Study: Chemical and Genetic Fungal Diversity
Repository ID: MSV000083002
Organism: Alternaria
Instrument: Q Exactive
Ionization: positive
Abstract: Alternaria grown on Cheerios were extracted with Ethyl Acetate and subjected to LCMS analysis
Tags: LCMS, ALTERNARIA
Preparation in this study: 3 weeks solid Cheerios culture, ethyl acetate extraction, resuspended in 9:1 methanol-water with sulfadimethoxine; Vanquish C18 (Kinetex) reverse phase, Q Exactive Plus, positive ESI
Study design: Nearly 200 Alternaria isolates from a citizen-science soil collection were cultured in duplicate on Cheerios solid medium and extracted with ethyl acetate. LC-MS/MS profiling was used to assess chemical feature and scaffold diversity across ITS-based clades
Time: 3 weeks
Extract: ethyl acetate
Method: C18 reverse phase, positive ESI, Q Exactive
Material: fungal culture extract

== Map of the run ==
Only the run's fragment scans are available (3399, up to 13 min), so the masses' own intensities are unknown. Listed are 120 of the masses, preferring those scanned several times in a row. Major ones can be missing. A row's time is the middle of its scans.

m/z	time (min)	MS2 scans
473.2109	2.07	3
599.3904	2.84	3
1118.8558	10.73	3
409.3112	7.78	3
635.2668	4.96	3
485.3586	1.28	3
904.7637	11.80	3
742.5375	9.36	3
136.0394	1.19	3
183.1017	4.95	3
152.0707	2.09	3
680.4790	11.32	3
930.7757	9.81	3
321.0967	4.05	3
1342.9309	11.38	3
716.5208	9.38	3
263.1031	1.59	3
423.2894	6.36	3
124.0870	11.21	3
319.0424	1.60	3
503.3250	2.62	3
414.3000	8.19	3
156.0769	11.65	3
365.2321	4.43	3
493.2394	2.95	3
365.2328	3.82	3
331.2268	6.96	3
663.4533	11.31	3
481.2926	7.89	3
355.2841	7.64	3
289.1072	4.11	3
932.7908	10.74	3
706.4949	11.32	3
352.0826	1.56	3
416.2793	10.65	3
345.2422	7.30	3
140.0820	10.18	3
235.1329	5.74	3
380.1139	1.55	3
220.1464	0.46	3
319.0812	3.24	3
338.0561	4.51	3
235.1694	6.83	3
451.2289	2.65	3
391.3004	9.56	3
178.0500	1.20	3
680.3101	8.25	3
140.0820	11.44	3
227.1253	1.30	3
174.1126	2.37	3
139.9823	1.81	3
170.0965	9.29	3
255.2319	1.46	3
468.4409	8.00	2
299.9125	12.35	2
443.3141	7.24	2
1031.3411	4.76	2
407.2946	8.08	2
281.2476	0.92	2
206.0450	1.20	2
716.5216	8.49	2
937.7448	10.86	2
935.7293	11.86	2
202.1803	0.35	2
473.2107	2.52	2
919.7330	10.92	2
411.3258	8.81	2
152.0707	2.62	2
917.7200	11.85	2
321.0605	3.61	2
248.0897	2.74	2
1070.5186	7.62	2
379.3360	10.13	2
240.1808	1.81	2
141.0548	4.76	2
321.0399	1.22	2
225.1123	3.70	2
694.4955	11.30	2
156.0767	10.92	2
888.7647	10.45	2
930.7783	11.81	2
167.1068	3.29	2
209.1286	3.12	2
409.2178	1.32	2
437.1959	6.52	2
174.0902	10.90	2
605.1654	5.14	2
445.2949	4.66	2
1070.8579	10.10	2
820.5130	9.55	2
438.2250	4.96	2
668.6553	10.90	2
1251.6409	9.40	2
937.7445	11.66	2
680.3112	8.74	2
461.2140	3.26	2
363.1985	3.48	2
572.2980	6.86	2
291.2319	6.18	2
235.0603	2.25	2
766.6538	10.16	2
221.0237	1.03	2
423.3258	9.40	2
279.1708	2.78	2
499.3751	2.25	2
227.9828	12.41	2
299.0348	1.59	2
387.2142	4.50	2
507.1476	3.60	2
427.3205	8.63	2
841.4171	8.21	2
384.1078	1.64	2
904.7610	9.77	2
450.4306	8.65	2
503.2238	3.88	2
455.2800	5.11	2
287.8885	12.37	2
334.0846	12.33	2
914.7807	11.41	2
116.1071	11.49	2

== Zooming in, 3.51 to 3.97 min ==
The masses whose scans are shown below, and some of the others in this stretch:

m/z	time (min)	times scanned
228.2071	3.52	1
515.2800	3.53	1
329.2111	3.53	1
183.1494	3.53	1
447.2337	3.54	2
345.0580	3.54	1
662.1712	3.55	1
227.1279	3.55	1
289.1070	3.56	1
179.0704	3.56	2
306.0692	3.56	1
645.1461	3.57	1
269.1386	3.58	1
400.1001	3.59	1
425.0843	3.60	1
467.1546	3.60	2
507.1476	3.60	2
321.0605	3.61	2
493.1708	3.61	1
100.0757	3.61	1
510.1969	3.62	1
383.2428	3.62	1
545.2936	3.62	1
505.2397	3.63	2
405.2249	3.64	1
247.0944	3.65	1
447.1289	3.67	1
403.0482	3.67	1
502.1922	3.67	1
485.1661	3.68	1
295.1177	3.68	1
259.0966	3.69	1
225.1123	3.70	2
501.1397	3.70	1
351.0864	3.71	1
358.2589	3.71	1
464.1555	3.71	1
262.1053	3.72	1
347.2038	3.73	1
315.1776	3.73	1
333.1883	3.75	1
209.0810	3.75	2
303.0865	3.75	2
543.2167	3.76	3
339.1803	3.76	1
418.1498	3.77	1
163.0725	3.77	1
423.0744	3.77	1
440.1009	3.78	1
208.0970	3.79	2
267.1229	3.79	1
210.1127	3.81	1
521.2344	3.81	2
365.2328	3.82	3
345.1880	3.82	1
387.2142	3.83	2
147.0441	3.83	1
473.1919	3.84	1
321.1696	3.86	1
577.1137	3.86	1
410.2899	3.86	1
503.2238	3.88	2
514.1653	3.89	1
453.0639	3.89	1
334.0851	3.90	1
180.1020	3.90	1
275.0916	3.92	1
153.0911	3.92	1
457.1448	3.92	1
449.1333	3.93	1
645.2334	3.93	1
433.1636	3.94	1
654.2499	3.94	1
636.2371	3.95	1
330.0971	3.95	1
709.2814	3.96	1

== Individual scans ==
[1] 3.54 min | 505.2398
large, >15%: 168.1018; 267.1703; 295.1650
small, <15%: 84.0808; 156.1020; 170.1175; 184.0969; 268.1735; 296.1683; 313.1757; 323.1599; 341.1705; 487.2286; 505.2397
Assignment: Ranked ion formulas (unconfirmed): C23H41N2O6S2+ 0.78. Top candidate: [M+H]+ of C23H40N2O6S2. If C23H41N2O6S2+: fragment formulas: 341.1705 C16H25N2O6+, 323.1599 C16H23N2O5+, 313.1757 C15H25N2O5+, 295.1650 C15H23N2O4+, 267.1703 C14H23N2O3+, 184.0969 C9H14NO3+, 168.1018 C9H14NO2+, 84.0808 C5H10N+.

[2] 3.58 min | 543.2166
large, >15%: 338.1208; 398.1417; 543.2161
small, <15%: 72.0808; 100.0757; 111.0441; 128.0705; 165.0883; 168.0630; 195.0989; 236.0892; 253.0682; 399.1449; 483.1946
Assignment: By mass alone: 111.0441 C6H7O2+, 100.0757 C5H10NO+.

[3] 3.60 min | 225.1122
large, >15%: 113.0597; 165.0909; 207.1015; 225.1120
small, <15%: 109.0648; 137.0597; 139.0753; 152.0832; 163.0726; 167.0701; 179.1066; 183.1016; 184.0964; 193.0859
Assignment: Composition C12H17O4+; not identified further.
Assigned peaks: 225.1120 = C12H17O4+ precursor; 207.1015 = C12H15O3+; 193.0859 = C11H13O3+; 183.1016 = C10H15O3+; 179.1066 = C11H15O2+; 167.0701 = C9H11O3+; 165.0909 = C10H13O2+; 152.0832 = C9H12O2+•; 139.0753 = C8H11O2+; 137.0597 = C8H9O2+; 113.0597 = C6H9O2+; 109.0648 = C7H9O+

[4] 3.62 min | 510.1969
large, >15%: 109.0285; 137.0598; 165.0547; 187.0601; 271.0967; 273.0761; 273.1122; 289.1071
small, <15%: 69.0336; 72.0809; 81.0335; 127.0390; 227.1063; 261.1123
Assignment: Ion formula probably C24H32NO11+.
Assigned peaks: 289.1071 = C16H17O5+; 273.1122 = C16H17O4+; 273.0761 = C15H13O5+; 271.0967 = C16H15O4+; 261.1123 = C15H17O4+; 227.1063 = C15H15O2+; 187.0601 = C8H11O5+; 165.0547 = C9H9O3+; 137.0598 = C8H9O2+; 127.0390 = C6H7O3+; 109.0285 = C6H5O2+; 81.0335 = C5H5O+; 69.0336 = C4H5O+

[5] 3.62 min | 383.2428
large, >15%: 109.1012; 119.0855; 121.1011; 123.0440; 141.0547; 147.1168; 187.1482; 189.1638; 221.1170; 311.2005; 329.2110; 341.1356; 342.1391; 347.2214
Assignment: Likely formula C21H34O6 ([M+H]+, ion C21H35O6+).
Assigned peaks: 347.2214 = C21H31O4+; 329.2110 = C21H29O3+; 311.2005 = C21H27O2+; 221.1170 = C13H17O3+; 189.1638 = C14H21+; 187.1482 = C14H19+; 147.1168 = C11H15+; 141.0547 = C7H9O3+; 123.0440 = C7H7O2+; 121.1011 = C9H13+; 119.0855 = C9H11+; 109.1012 = C8H13+

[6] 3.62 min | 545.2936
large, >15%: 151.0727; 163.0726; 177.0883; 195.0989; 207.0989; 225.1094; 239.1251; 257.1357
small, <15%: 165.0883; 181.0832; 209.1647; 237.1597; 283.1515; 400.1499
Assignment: No annotation.

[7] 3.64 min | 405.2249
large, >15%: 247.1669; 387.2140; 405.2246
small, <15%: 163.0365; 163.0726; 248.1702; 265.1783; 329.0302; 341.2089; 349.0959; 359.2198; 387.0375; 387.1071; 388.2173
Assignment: Appears at about the same time as scan 5, and the two masses fit one molecule, C21H34O6, as [M+H]+ there and [M+Na]+ here. That would make the ion C21H34NaO6+.
Assigned peaks: 405.2246 = C21H34NaO6+ precursor; 387.2140 = C21H32NaO5+; 341.2089 = C20H30NaO3+; 247.1669 = C14H24NaO2+; 163.0726 = C8H12NaO2+; 163.0365 = C7H8NaO3+

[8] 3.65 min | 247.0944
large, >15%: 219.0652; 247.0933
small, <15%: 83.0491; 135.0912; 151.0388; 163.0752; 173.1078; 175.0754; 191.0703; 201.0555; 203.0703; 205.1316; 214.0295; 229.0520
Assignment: Ion formula probably C12H16NaO4+. Another ion of the same compound would help confirm this.

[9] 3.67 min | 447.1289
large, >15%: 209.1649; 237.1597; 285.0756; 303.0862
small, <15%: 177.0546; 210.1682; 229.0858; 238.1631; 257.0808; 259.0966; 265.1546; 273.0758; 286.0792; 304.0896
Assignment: Composition C22H23O10+; not identified further.
Assigned peaks: 303.0862 = C16H15O6+; 285.0756 = C16H13O5+; 273.0758 = C15H13O5+; 259.0966 = C15H15O4+; 257.0808 = C15H13O4+; 229.0858 = C14H13O3+; 177.0546 = C10H9O3+

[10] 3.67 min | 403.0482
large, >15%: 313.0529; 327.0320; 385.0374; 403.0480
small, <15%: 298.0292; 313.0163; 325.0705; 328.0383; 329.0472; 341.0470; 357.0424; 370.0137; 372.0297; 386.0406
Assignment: Ranked ion formulas (unconfirmed): C19H15O8S+ 0.53; C22H12ClN2O4+ 0.33. If C19H15O8S+: assigned ions: 385.0374 C19H13O7S+, 357.0424 C18H13O6S+, 341.0470 C18H13O5S+, 329.0472 C17H13O5S+, 327.0320 C17H11O5S+, 325.0705 C18H13O6+, 313.0529 C17H13O4S+, 313.0163 C16H9O5S+. Precursor loses H2O to 385.0374, CH2O2 to 357.0424.

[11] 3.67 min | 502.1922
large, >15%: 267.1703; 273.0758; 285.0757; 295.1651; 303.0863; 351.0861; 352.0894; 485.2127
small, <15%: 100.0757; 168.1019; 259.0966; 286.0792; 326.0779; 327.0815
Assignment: Ion formula probably C22H32NO12+. Another ion of the same compound would help confirm this.

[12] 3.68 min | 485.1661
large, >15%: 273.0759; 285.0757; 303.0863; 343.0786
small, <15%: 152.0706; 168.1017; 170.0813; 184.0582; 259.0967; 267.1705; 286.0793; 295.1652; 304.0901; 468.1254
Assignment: By mass alone: 170.0813 C8H12NO3+, 152.0706 C8H10NO2+.

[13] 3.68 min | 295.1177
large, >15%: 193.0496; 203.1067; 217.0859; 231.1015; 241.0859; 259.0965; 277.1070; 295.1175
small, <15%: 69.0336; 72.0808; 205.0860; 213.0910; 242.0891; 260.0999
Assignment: Likely formula C15H18O6 ([M+H]+, ion C15H19O6+).
Structure candidates for C15H18O6 [M+H]+, most likely first: COc1cc(O)c2c(c1)C1CC(O)C(O)CC1(C)OC2=O (0.29); Scytalol A, COc1cc(O)c2c(c1)C(O)C1CC(C)(O)OCC1C2=O (0.03); not listed (0.68)
Assigned peaks: 295.1175 = C15H19O6+ precursor; 277.1070 = C15H17O5+; 259.0965 = C15H15O4+; 241.0859 = C15H13O3+; 231.1015 = C14H15O3+; 217.0859 = C13H13O3+; 213.0910 = C14H13O2+; 205.0860 = C12H13O3+; 203.1067 = C13H15O2+; 193.0496 = C10H9O4+; 69.0336 = C4H5O+

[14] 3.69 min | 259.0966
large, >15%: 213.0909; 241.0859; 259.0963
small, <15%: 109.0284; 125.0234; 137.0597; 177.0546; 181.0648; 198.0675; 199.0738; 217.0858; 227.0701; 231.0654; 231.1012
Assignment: Composition C15H15O4+; not identified further.
Assigned peaks: 259.0963 = C15H15O4+ precursor; 241.0859 = C15H13O3+; 231.1012 = C14H15O3+; 231.0654 = C13H11O4+; 227.0701 = C14H11O3+; 217.0858 = C13H13O3+; 213.0909 = C14H13O2+; 198.0675 = C13H10O2+•; 181.0648 = C13H9O+; 177.0546 = C10H9O3+; 137.0597 = C8H9O2+; 125.0234 = C6H5O3+; 109.0284 = C6H5O2+

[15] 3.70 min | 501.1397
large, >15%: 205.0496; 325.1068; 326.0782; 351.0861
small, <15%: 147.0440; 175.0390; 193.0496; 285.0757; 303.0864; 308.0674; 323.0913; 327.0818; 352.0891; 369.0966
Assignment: Likely formula C25H24O11 ([M+H]+, ion C25H25O11+).
Assigned peaks: 369.0966 = C20H17O7+; 351.0861 = C20H15O6+; 326.0782 = C18H14O6+•; 325.1068 = C19H17O5+; 323.0913 = C19H15O5+; 303.0864 = C16H15O6+; 285.0757 = C16H13O5+; 205.0496 = C11H9O4+; 193.0496 = C10H9O4+; 175.0390 = C10H7O3+; 147.0440 = C9H7O2+

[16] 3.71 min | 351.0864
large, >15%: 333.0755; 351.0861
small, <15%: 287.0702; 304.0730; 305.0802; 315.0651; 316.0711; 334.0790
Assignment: Composition C20H15O6+; not identified further.
Assigned peaks: 351.0861 = C20H15O6+ precursor; 333.0755 = C20H13O5+; 315.0651 = C20H11O4+; 305.0802 = C19H13O4+; 304.0730 = C19H12O4+•; 287.0702 = C19H11O3+

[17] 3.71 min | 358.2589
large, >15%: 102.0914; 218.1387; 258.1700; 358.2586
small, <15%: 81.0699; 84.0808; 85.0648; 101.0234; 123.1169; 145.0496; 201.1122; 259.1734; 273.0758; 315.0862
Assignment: Likely formula C19H35NO5 ([M+H]+, ion C19H36NO5+).
Structure candidates for C19H35NO5 [M+H]+, most likely first: CCCCOC(=O)CCC(=O)OCCN1C(C)(C)CC(O)CC1(C)C (in silico) (0.20); CC(C)COC(=O)CCC(=O)OCCN1C(C)(C)CC(O)CC1(C)C (in silico) (0.03); not listed (0.77)
Assigned peaks: 358.2586 = C19H36NO5+ precursor; 258.1700 = C13H24NO4+; 218.1387 = C10H20NO4+; 201.1122 = C10H17O4+; 145.0496 = C6H9O4+; 123.1169 = C9H15+; 102.0914 = C5H12NO+; 101.0234 = C4H5O3+; 85.0648 = C5H9O+; 84.0808 = C5H10N+; 81.0699 = C6H9+

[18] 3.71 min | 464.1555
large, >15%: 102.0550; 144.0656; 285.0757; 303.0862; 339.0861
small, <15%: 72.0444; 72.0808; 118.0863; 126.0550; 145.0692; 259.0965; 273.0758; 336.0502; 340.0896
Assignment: Ion formula probably C22H26NO10+.
Assigned peaks: 339.0861 = C19H15O6+; 303.0862 = C16H15O6+; 285.0757 = C16H13O5+; 273.0758 = C15H13O5+; 259.0965 = C15H15O4+; 144.0656 = C6H10NO3+; 126.0550 = C6H8NO2+; 118.0863 = C5H12NO2+; 102.0550 = C4H8NO2+

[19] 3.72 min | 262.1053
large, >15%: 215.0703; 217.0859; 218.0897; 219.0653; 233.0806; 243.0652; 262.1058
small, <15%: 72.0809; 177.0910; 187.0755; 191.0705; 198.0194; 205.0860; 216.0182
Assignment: Ion formula probably C12H17NNaO4+. A better scan would help confirm this.

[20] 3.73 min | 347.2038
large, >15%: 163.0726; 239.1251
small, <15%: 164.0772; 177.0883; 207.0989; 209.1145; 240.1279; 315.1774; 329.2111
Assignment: Tentatively COCNc1nc(N(COC)COC)nc(N(COC)COC)n1 (C13H26N6O5, [M+H]+).
Structure candidates for C13H26N6O5 [M+H]+, most likely first: COCNc1nc(N(COC)COC)nc(N(COC)COC)n1 (0.69); not listed (0.31)
Assigned peaks: 177.0883 = C7H9N6+; 163.0726 = C6H7N6+

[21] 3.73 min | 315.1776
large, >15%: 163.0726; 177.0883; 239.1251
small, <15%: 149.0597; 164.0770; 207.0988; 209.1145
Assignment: Composition C12H23N6O4+; not identified further. Another ion of the same compound would help confirm this.
Assigned peaks: 239.1251 = C9H15N6O2+; 209.1145 = C8H13N6O+; 163.0726 = C6H7N6+

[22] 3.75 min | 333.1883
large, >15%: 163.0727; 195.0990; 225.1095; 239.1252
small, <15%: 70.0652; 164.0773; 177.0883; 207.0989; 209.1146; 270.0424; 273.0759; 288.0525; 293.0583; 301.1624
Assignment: Likely formula C12H24N6O5 ([M+H]+, ion C12H25N6O5+).
Structure candidates for C12H24N6O5 [M+H]+, most likely first: COCN(COC)c1nc(NCO)nc(N(COC)COC)n1 (0.47); COCNc1nc(N(CO)COC)nc(N(COC)COC)n1 (0.30); not listed (0.23)
Assigned peaks: 239.1252 = C9H15N6O2+; 177.0883 = C7H9N6+; 163.0727 = C6H7N6+; 70.0652 = C4H8N+

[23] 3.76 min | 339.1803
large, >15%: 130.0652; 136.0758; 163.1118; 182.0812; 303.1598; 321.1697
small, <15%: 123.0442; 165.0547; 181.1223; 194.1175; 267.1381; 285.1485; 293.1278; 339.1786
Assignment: Ion formula probably C18H27O6+. Much of the strong signal is not assigned to this ion.

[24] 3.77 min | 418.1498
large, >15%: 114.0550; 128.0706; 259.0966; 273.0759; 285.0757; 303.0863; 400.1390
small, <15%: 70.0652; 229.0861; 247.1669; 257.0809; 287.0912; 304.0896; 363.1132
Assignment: Likely formula C21H23NO8 ([M+H]+, ion C21H24NO8+).
Assigned peaks: 400.1390 = C21H22NO7+; 303.0863 = C16H15O6+; 287.0912 = C16H15O5+; 285.0757 = C16H13O5+; 273.0759 = C15H13O5+; 259.0966 = C15H15O4+; 257.0809 = C15H13O4+; 229.0861 = C14H13O3+; 128.0706 = C6H10NO2+; 114.0550 = C5H8NO2+; 70.0652 = C4H8N+

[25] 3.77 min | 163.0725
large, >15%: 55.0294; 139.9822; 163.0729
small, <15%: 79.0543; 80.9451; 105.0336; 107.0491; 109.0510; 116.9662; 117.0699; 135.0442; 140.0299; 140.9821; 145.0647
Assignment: By mass alone: 109.0510 C4H5N4+, 107.0491 C7H7O+, 79.0543 C6H7+, 55.0294 C2H3N2+.

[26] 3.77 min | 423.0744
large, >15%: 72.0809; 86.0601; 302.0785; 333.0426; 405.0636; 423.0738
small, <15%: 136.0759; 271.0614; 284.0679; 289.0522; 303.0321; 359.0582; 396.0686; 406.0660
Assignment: Ion formula probably C19H19O9S+.
Assigned peaks: 423.0738 = C19H19O9S+ precursor; 405.0636 = C19H17O8S+; 359.0582 = C18H15O6S+; 333.0426 = C16H13O6S+; 303.0321 = C15H11O5S+; 302.0785 = C16H14O6+•; 289.0522 = C15H13O4S+; 284.0679 = C16H12O5+•

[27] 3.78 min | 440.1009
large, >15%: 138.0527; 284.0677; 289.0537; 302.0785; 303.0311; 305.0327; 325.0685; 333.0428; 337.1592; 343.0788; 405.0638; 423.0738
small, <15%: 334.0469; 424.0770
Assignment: Ion formula probably C19H22NO9S+. Another ion of the same compound would help confirm this.
Assigned peaks: 423.0738 = C19H19O9S+; 405.0638 = C19H17O8S+; 333.0428 = C16H13O6S+; 305.0327 = C11H13O8S+; 302.0785 = C16H14O6+•; 289.0537 = C15H13O4S+; 284.0677 = C16H12O5+•

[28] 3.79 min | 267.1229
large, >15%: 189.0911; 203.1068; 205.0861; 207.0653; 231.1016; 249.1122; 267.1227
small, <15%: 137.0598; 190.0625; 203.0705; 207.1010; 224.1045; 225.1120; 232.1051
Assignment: Composition C14H19O5+; not identified further.
Assigned peaks: 267.1227 = C14H19O5+ precursor; 249.1122 = C14H17O4+; 231.1016 = C14H15O3+; 225.1120 = C12H17O4+; 207.1010 = C12H15O3+; 207.0653 = C11H11O4+; 205.0861 = C12H13O3+; 203.1068 = C13H15O2+; 203.0705 = C12H11O3+; 189.0911 = C12H13O2+; 137.0598 = C8H9O2+

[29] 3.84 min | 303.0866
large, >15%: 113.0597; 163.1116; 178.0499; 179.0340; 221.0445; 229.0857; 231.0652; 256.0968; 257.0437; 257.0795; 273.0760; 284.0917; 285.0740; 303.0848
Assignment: Composition C16H15O6+; not identified further.

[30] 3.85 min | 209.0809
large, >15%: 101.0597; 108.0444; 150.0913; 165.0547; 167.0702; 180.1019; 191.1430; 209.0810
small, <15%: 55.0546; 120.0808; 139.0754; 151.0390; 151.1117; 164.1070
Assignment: Ranked ion formulas (unconfirmed): C11H13O4+ 0.87. If C11H13O4+: fragments: 167.0702 C9H11O3+, 165.0547 C9H9O3+, 151.0390 C8H7O3+, 139.0754 C8H11O2+, 101.0597 C5H9O2+, 55.0546 C4H7+. Precursor loses C2H2O to 167.0702.

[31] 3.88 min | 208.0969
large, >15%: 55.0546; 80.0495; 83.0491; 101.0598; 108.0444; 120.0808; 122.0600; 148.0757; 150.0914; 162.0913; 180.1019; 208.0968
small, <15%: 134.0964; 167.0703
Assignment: Composition C11H14NO3+; not identified further.
Structure candidates, most likely first: 5-[2-formyl-5-(hydroxymethyl)pyrrol-1-yl]pentanoic acid, O=Cc1ccc(CO)n1CCCCC(=O)O as [M+H-H2O]+ (in silico) (0.06); CC(C)C1C(=O)OCc2ccc(C=O)n21 as [M+H]+ (0.06); CC(CC(=O)O)Cn1c(C=O)ccc1CO as [M+H-H2O]+ (in silico) (0.03); not listed (0.85)
Assigned peaks: 208.0968 = C11H14NO3+ precursor; 180.1019 = C10H14NO2+; 167.0703 = C9H11O3+; 162.0913 = C10H12NO+; 150.0914 = C9H12NO+; 148.0757 = C9H10NO+; 134.0964 = C9H12N+; 122.0600 = C7H8NO+; 120.0808 = C8H10N+; 108.0444 = C6H6NO+; 101.0598 = C5H9O2+; 83.0491 = C5H7O+; 80.0495 = C5H6N+; 55.0546 = C4H7+

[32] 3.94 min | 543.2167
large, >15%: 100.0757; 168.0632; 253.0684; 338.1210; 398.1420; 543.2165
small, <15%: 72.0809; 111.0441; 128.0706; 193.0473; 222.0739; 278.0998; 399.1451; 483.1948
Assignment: Likely formula C22H36N2O12 ([M+Na]+, ion C22H36N2NaO12+). Another ion of the same compound would help confirm this.
Assigned peaks: 543.2165 = C22H36N2NaO12+ precursor; 483.1948 = C20H32N2NaO10+; 398.1420 = C16H25NNaO9+; 338.1210 = C14H21NNaO7+; 253.0684 = C10H14NaO6+; 193.0473 = C8H10NaO4+; 168.0632 = C6H11NNaO3+; 128.0706 = C6H10NO2+; 111.0441 = C6H7O2+; 100.0757 = C5H10NO+; 72.0809 = C4H10N+

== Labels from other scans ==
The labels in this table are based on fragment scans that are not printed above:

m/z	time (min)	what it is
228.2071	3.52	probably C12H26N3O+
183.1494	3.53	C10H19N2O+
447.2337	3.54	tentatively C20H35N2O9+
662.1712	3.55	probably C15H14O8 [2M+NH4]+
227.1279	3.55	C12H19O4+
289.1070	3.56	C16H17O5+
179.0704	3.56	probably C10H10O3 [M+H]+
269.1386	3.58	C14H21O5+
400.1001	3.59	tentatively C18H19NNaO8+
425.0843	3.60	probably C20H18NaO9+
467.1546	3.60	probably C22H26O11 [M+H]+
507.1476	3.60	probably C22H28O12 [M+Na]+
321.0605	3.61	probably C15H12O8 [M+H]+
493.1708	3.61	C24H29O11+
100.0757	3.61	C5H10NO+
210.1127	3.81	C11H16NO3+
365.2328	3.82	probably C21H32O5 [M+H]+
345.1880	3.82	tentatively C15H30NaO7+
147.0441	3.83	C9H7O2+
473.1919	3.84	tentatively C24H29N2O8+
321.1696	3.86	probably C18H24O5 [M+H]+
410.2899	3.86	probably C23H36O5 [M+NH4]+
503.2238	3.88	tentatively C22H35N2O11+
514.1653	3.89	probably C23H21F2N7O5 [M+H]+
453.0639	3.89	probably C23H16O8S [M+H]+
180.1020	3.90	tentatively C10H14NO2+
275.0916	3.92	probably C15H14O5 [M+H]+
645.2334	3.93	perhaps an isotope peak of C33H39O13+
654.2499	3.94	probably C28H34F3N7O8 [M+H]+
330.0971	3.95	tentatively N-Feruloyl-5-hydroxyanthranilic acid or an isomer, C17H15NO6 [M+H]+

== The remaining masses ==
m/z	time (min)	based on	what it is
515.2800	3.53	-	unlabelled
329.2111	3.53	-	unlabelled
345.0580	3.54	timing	probably [M+Na]+ of the molecule that gives 662.1712 (C15H14O8)
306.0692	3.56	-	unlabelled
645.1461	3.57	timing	probably [2M+H]+ of the molecule that gives 662.1712 (C15H14O8)
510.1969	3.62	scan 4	tentatively C24H32NO11+
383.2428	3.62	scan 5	probably C21H34O6 [M+H]+
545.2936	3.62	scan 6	unlabelled
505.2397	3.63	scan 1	unlabelled
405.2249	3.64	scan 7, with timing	probably [M+Na]+ of the molecule that gives 383.2428 (C21H34O6)
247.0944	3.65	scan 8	tentatively C12H16NaO4+
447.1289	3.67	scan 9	C22H23O10+
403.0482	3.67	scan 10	unlabelled
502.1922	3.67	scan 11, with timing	probably [M+NH4]+ of the molecule that gives 507.1476 (C22H28O12)
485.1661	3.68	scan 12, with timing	probably [M+H]+ of the molecule that gives 507.1476 (C22H28O12)
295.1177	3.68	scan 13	probably C15H18O6 [M+H]+
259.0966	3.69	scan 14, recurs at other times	C15H15O4+ (perhaps background, or a peak's tail)
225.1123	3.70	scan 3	C12H17O4+
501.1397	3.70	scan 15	probably C25H24O11 [M+H]+
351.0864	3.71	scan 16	C20H15O6+
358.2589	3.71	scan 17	probably C19H35NO5 [M+H]+
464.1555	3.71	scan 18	tentatively C22H26NO10+
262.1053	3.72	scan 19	tentatively C12H17NNaO4+
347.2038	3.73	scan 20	tentatively COCNc1nc(N(COC)COC)nc(N(COC)COC)n1, C13H26N6O5 [M+H]+, usually a lab contaminant
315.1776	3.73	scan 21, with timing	probably [M+H-H2O]+ of the molecule that gives 333.1883 (C12H24N6O5)
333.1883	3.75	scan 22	probably C12H24N6O5 [M+H]+
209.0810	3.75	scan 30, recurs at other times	unlabelled (perhaps background, or a peak's tail)
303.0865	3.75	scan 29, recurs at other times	probably C16H15O6+ (perhaps background, or a peak's tail)
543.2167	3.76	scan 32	probably C22H36N2O12 [M+Na]+
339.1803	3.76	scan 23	tentatively C18H27O6+ (the spectrum may be mixed)
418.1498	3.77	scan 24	probably C21H23NO8 [M+H]+
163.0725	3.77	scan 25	unlabelled
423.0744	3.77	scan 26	tentatively C19H19O9S+
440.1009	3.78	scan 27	tentatively C19H22NO9S+
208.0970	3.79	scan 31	C11H14NO3+
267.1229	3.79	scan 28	C14H19O5+
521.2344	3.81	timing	probably [M+H]+ of the molecule that gives 543.2167 (C22H36N2O12)
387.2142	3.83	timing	probably [M+Na]+ of the molecule that gives 365.2328 (C21H32O5)
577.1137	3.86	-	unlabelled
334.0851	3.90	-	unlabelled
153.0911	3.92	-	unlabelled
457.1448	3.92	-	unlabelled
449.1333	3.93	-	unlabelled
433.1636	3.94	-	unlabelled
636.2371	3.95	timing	probably [M+H-H2O]+ of the molecule that gives 654.2499 (C28H34F3N7O8)
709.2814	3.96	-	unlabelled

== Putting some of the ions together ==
- At 3.55 min, 3 masses probably come from one molecule, C15H14O8: 662.1712 [2M+NH4]+, 345.0580 [M+Na]+ and 645.1461 [2M+H]+.
- At 3.60 min, 3 masses probably come from one molecule, C22H28O12: 507.1476 [M+Na]+, 485.1661 [M+H]+ and 502.1922 [M+NH4]+.
- At 3.62 min, 2 masses probably come from one molecule, C21H34O6: 383.2428 [M+H]+ and 405.2249 [M+Na]+.
- At 3.75 min, 2 masses probably come from one molecule, C12H24N6O5: 333.1883 [M+H]+ and 315.1776 [M+H-H2O]+.
- At 3.76 min, 2 masses probably come from one molecule, C22H36N2O12: 543.2167 [M+Na]+ and 521.2344 [M+H]+.
- At 3.82 min, 2 masses probably come from one molecule, C21H32O5: 365.2328 [M+H]+ and 387.2142 [M+Na]+.
- At 3.94 min, 2 masses probably come from one molecule, C28H34F3N7O8: 654.2499 [M+H]+ and 636.2371 [M+H-H2O]+.